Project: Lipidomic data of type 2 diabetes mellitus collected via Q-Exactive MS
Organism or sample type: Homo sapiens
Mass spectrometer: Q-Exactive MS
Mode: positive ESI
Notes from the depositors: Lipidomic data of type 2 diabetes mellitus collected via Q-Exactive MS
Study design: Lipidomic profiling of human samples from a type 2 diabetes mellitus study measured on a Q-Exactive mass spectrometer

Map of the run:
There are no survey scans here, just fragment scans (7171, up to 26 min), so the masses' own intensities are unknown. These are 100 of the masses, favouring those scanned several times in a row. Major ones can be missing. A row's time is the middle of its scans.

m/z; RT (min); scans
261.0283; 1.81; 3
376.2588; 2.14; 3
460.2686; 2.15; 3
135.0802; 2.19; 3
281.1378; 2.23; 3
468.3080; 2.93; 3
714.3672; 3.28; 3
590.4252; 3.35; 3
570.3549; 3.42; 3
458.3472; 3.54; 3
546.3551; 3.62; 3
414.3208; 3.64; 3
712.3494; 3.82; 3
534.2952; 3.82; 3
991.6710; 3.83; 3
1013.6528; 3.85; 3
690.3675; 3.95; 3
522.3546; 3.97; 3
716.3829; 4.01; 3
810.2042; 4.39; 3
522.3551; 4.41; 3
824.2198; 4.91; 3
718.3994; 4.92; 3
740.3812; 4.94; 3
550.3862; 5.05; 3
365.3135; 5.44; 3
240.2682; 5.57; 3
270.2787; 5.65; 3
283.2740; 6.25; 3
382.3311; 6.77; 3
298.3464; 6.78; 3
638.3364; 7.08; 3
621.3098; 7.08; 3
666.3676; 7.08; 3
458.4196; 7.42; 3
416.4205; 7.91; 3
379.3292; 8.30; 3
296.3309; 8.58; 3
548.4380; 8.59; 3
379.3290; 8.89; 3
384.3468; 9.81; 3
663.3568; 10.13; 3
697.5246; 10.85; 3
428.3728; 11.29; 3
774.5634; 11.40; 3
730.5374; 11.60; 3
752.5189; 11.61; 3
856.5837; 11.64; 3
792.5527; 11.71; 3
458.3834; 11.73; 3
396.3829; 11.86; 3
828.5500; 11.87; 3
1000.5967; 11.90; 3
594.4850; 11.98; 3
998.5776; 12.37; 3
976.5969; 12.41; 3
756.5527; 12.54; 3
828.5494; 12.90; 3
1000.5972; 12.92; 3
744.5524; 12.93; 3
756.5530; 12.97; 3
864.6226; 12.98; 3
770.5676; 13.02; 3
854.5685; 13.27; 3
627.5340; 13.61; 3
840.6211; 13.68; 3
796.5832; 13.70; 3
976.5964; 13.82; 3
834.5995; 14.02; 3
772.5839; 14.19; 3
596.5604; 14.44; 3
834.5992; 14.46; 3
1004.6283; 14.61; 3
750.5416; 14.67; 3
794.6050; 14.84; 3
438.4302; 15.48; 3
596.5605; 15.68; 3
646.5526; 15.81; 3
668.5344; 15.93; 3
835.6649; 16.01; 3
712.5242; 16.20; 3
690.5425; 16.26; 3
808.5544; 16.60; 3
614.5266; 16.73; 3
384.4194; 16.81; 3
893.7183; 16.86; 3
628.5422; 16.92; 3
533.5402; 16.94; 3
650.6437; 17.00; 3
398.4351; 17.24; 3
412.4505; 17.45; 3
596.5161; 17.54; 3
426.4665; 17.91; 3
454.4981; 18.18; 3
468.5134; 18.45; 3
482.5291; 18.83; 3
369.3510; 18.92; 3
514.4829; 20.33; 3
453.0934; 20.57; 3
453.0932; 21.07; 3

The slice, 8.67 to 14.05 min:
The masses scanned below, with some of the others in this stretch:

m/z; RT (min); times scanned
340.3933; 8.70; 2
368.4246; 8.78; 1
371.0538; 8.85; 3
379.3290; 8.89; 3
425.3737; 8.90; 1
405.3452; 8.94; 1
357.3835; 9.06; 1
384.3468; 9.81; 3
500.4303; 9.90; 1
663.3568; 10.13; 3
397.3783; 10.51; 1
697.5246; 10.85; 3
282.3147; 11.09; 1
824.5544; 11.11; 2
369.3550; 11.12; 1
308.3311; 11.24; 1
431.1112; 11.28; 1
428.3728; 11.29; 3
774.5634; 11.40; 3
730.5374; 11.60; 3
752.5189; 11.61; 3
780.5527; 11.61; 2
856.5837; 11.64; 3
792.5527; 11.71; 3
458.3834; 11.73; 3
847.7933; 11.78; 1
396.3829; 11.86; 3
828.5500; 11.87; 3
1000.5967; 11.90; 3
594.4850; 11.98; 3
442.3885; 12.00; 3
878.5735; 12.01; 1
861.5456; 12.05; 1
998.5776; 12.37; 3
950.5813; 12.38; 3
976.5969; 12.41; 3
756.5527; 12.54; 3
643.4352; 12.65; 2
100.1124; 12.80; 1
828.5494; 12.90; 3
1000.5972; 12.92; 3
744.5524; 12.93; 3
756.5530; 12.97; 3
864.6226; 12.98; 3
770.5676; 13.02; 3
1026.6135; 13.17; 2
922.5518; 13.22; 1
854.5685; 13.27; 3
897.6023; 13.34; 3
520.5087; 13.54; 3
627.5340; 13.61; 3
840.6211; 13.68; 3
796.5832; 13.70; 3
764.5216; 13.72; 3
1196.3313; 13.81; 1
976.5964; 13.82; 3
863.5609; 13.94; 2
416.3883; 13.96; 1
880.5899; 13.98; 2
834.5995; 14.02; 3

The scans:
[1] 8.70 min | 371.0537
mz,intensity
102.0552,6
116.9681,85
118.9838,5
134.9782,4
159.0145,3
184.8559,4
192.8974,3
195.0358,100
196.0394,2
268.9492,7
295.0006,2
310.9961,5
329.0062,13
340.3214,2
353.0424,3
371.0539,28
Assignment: Likely metal adduct ion. Confidence 0.78.

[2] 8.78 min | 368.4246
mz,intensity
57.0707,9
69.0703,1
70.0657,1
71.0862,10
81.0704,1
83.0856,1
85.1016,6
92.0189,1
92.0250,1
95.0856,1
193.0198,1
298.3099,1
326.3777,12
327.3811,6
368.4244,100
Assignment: Ion C25H54N+, likely [M+H]+ of C25H53N; structure open. Confidence 0.71.

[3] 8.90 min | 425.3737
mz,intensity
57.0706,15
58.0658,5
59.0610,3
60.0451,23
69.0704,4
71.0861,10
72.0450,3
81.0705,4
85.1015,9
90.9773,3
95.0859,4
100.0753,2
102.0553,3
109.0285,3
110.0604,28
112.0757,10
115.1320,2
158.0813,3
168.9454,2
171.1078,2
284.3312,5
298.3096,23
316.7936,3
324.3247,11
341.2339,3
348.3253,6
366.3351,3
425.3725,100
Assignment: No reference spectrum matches. No formula scored well. Small ions: 112.0757 C6H10NO+, 110.0604 C6H8NO+, 85.1015 C6H13+, 81.0705 C6H9+, 71.0861 C5H11+.

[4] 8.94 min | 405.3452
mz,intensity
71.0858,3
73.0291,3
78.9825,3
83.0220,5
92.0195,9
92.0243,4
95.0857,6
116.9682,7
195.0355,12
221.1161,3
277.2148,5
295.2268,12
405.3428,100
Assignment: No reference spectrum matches. No formula scored well. Small ions: 95.0857 C7H11+, 92.0243 C4H2N3+, 71.0858 C5H11+.

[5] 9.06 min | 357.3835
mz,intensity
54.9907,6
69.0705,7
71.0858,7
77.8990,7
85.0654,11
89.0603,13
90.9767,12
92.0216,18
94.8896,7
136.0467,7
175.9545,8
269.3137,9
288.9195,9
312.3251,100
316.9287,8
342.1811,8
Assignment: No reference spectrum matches. No formula scored well. Small ions: 89.0603 C4H9O2+, 85.0654 C5H9O+, 71.0858 C5H11+, 69.0705 C5H9+.

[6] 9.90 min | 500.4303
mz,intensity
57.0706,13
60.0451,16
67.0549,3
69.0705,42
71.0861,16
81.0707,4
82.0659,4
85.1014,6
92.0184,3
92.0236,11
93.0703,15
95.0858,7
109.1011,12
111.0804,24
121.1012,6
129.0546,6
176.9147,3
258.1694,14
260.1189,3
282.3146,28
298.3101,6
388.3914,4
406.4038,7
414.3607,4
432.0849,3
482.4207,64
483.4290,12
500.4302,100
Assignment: Best ion formula, uncertain: C29H58NO5+. Confidence 0.78.

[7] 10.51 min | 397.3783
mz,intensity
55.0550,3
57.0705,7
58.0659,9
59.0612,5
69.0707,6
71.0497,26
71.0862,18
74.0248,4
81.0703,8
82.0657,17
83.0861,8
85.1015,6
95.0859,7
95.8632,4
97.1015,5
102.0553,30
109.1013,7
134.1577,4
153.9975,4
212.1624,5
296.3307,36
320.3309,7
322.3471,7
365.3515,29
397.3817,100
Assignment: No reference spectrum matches. No formula scored well. Losses from the precursor: C2H5NO2 to 322.3471. Small ions: 102.0553 C4H8NO2+, 82.0657 C5H8N+, 81.0703 C6H9+, 71.0862 C5H11+, 71.0497 C4H7O+.

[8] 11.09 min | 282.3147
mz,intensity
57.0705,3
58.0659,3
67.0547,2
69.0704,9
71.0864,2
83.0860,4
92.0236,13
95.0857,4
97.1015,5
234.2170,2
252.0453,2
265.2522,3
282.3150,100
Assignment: Fragments: 97.1015 C7H13+, 95.0857 C7H11+, 69.0704 C5H9+. The ion is C19H40N+. Confidence 1.00.

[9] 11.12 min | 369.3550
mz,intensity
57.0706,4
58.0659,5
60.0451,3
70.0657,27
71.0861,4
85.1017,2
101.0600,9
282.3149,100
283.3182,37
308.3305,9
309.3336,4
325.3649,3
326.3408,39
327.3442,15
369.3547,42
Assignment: Best ion formula, uncertain: C23H46NO2+. What was isolated is the M+1 isotope of that ion.

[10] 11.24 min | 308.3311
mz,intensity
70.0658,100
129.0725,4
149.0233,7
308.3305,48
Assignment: Best ion formula, uncertain: C21H42N+. Another ion of the same compound would help confirm this. Confidence 0.72.

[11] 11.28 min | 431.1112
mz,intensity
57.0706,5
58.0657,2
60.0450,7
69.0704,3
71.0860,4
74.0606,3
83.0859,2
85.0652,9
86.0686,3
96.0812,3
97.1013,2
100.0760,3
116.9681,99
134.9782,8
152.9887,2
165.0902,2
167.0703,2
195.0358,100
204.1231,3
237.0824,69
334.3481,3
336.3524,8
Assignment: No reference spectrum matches. No formula scored well. Small ions: 85.0652 C5H9O+, 60.0450 C2H6NO+.

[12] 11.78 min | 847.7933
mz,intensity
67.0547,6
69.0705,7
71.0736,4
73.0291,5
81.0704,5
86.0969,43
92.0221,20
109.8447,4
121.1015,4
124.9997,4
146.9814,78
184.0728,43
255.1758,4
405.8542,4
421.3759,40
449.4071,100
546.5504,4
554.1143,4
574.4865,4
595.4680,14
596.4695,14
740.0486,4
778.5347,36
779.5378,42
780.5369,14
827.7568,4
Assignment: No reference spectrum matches. No formula scored well. Small ions: 86.0969 C5H12N+, 81.0704 C6H9+, 69.0705 C5H9+, 67.0547 C5H7+.

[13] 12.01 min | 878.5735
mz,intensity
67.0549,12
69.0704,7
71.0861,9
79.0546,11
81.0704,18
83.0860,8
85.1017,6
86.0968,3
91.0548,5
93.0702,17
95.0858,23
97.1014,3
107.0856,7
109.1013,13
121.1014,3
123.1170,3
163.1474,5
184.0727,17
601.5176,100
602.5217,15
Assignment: Lipid: PI 36:3 (C45H81O13P, [M+NH4]+).

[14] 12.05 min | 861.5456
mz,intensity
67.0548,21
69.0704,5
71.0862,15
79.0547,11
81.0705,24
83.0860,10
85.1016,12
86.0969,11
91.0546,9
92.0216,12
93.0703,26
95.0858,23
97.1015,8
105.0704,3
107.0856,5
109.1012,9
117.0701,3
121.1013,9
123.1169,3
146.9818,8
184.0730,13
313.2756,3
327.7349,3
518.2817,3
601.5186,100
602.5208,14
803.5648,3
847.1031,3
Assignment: Elutes with scan 13, and the two masses fit one molecule, C45H81O13P, as [M+NH4]+ there and [M+H]+ here. From this scan alone: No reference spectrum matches. No formula scored well. Small ions: 95.0858 C7H11+, 93.0703 C7H9+, 81.0705 C6H9+, 71.0862 C5H11+, 67.0548 C5H7+.

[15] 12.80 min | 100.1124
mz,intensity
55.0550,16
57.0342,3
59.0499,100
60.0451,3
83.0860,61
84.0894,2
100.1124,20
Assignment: Assigned product ions: 83.0860 C6H11+, 55.0550 C4H7+. The ion is C6H14N+. Some main peaks are unassigned, so the spectrum may be mixed.

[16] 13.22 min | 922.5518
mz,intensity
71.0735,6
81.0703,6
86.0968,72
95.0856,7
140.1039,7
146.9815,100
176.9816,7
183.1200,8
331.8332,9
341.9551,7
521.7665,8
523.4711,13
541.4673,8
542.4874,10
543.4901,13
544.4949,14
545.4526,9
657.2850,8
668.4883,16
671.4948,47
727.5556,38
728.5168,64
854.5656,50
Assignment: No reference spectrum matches. No formula scored well. Small ions: 95.0856 C7H11+, 86.0968 C5H12N+, 81.0703 C6H9+. Often a marker: 86.0968 (leucine or isoleucine immonium); isomers are possible.

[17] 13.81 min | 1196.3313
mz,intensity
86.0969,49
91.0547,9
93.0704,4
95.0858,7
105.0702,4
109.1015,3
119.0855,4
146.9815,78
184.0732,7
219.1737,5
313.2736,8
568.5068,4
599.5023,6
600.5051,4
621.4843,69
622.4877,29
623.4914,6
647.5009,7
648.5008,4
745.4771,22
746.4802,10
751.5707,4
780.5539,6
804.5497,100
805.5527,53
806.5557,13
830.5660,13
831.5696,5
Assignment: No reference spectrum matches. No formula scored well. Small ions: 95.0858 C7H11+, 91.0547 C7H7+, 86.0969 C5H12N+.

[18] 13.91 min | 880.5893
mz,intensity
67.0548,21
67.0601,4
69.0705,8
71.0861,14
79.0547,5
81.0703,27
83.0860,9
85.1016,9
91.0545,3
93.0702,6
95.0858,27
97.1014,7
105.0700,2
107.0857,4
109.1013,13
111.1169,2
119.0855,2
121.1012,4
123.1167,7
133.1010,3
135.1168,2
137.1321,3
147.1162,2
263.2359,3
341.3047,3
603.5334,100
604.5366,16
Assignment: Peaks explained: 109.1013 C8H13+, 95.0858 C7H11+, 85.1016 C6H13+, 81.0703 C6H9+, 71.0861 C5H11+, 67.0548 C5H7+. Fragments are those of a phosphatidylinositol. Mass fits PI 36:2, C45H83O13P, as [M+NH4]+.

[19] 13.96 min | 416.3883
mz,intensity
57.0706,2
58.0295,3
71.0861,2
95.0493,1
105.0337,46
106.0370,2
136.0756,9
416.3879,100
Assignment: Ion C28H50NO+, likely [M+H]+ of C28H49NO; structure open. Confidence 0.97.
Structure candidates for C28H49NO [M+H]+, most likely first:
  CCCCCCCCCCCCCCCCCCCCN(C)C(=O)c1ccccc1 (in silico) (0.18)
  something else (0.82)

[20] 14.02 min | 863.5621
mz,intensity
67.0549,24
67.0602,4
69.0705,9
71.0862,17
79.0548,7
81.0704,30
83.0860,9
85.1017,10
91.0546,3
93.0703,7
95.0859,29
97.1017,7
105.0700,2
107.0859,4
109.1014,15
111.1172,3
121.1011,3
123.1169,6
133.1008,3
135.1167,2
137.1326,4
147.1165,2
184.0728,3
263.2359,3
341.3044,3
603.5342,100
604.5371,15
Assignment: Appears at about the same time as scan 18, and together they fit one molecule, C45H83O13P, as [M+NH4]+ there and [M+H]+ here. That would make the ion C45H84O13P+.

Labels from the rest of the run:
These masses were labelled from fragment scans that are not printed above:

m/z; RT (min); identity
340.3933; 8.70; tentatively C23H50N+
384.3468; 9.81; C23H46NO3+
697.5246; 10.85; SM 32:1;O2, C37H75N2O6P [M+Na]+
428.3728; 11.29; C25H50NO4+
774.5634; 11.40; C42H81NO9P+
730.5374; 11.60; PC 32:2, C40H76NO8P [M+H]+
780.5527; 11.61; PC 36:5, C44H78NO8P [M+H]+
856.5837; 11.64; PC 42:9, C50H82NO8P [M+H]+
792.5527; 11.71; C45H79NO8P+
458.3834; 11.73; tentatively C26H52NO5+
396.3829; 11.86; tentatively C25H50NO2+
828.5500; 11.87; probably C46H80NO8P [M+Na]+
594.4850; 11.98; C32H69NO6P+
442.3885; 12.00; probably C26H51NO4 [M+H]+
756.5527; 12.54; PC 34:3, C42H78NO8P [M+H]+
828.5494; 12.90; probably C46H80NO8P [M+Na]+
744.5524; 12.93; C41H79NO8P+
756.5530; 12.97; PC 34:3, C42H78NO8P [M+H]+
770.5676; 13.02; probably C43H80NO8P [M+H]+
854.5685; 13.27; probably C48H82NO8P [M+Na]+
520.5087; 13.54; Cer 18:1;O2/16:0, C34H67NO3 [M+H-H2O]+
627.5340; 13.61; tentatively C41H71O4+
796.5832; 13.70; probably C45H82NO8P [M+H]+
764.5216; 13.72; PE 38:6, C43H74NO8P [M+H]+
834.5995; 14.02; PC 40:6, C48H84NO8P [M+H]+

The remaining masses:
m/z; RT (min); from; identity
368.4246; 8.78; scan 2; probably C25H53N [M+H]+
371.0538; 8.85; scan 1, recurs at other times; probably a metal adduct ion (perhaps background, or a peak's tail)
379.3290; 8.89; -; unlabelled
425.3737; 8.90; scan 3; unlabelled
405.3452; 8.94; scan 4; unlabelled
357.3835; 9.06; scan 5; unlabelled
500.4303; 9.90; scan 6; tentatively C29H58NO5+
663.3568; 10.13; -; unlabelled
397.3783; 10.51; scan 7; unlabelled
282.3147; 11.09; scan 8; C19H40N+
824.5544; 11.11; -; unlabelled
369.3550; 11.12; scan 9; perhaps an isotope peak of C23H46NO2+
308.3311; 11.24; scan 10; tentatively C21H42N+
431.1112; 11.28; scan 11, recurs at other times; unlabelled (perhaps background, or a peak's tail)
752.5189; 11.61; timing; probably [M+Na]+ of the molecule that gives 730.5374 (PC 32:2)
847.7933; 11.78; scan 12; unlabelled
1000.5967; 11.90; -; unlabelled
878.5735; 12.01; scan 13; PI 36:3, C45H81O13P [M+NH4]+
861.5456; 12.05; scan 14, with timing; probably [M+H]+ of the molecule that gives 878.5735 (PI 36:3)
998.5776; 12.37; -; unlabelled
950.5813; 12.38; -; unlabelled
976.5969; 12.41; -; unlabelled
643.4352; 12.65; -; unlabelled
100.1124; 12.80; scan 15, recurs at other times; probably C6H14N+ (the spectrum may be mixed) (perhaps background, or a peak's tail)
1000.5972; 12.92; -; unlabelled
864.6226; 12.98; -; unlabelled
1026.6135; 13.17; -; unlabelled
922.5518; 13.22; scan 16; unlabelled
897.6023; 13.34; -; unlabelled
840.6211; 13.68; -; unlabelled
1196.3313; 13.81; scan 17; unlabelled
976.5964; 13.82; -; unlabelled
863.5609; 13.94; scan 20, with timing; probably [M+H]+ of the molecule that gives 880.5899 (PI 36:2)
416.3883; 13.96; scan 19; probably C28H49NO [M+H]+
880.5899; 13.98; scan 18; PI 36:2, C45H83O13P [M+NH4]+

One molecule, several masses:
- At 11.60 min, 2 masses probably come from one molecule, PC 32:2 (C40H76NO8P): 730.5374 [M+H]+ and 752.5189 [M+Na]+.
- At 12.01 min, 2 masses probably come from one molecule, PI 36:3 (C45H81O13P): 878.5735 [M+NH4]+ and 861.5456 [M+H]+.
- At 13.98 min, 2 masses probably come from one molecule, PI 36:2 (C45H83O13P): 880.5899 [M+NH4]+ and 863.5609 [M+H]+.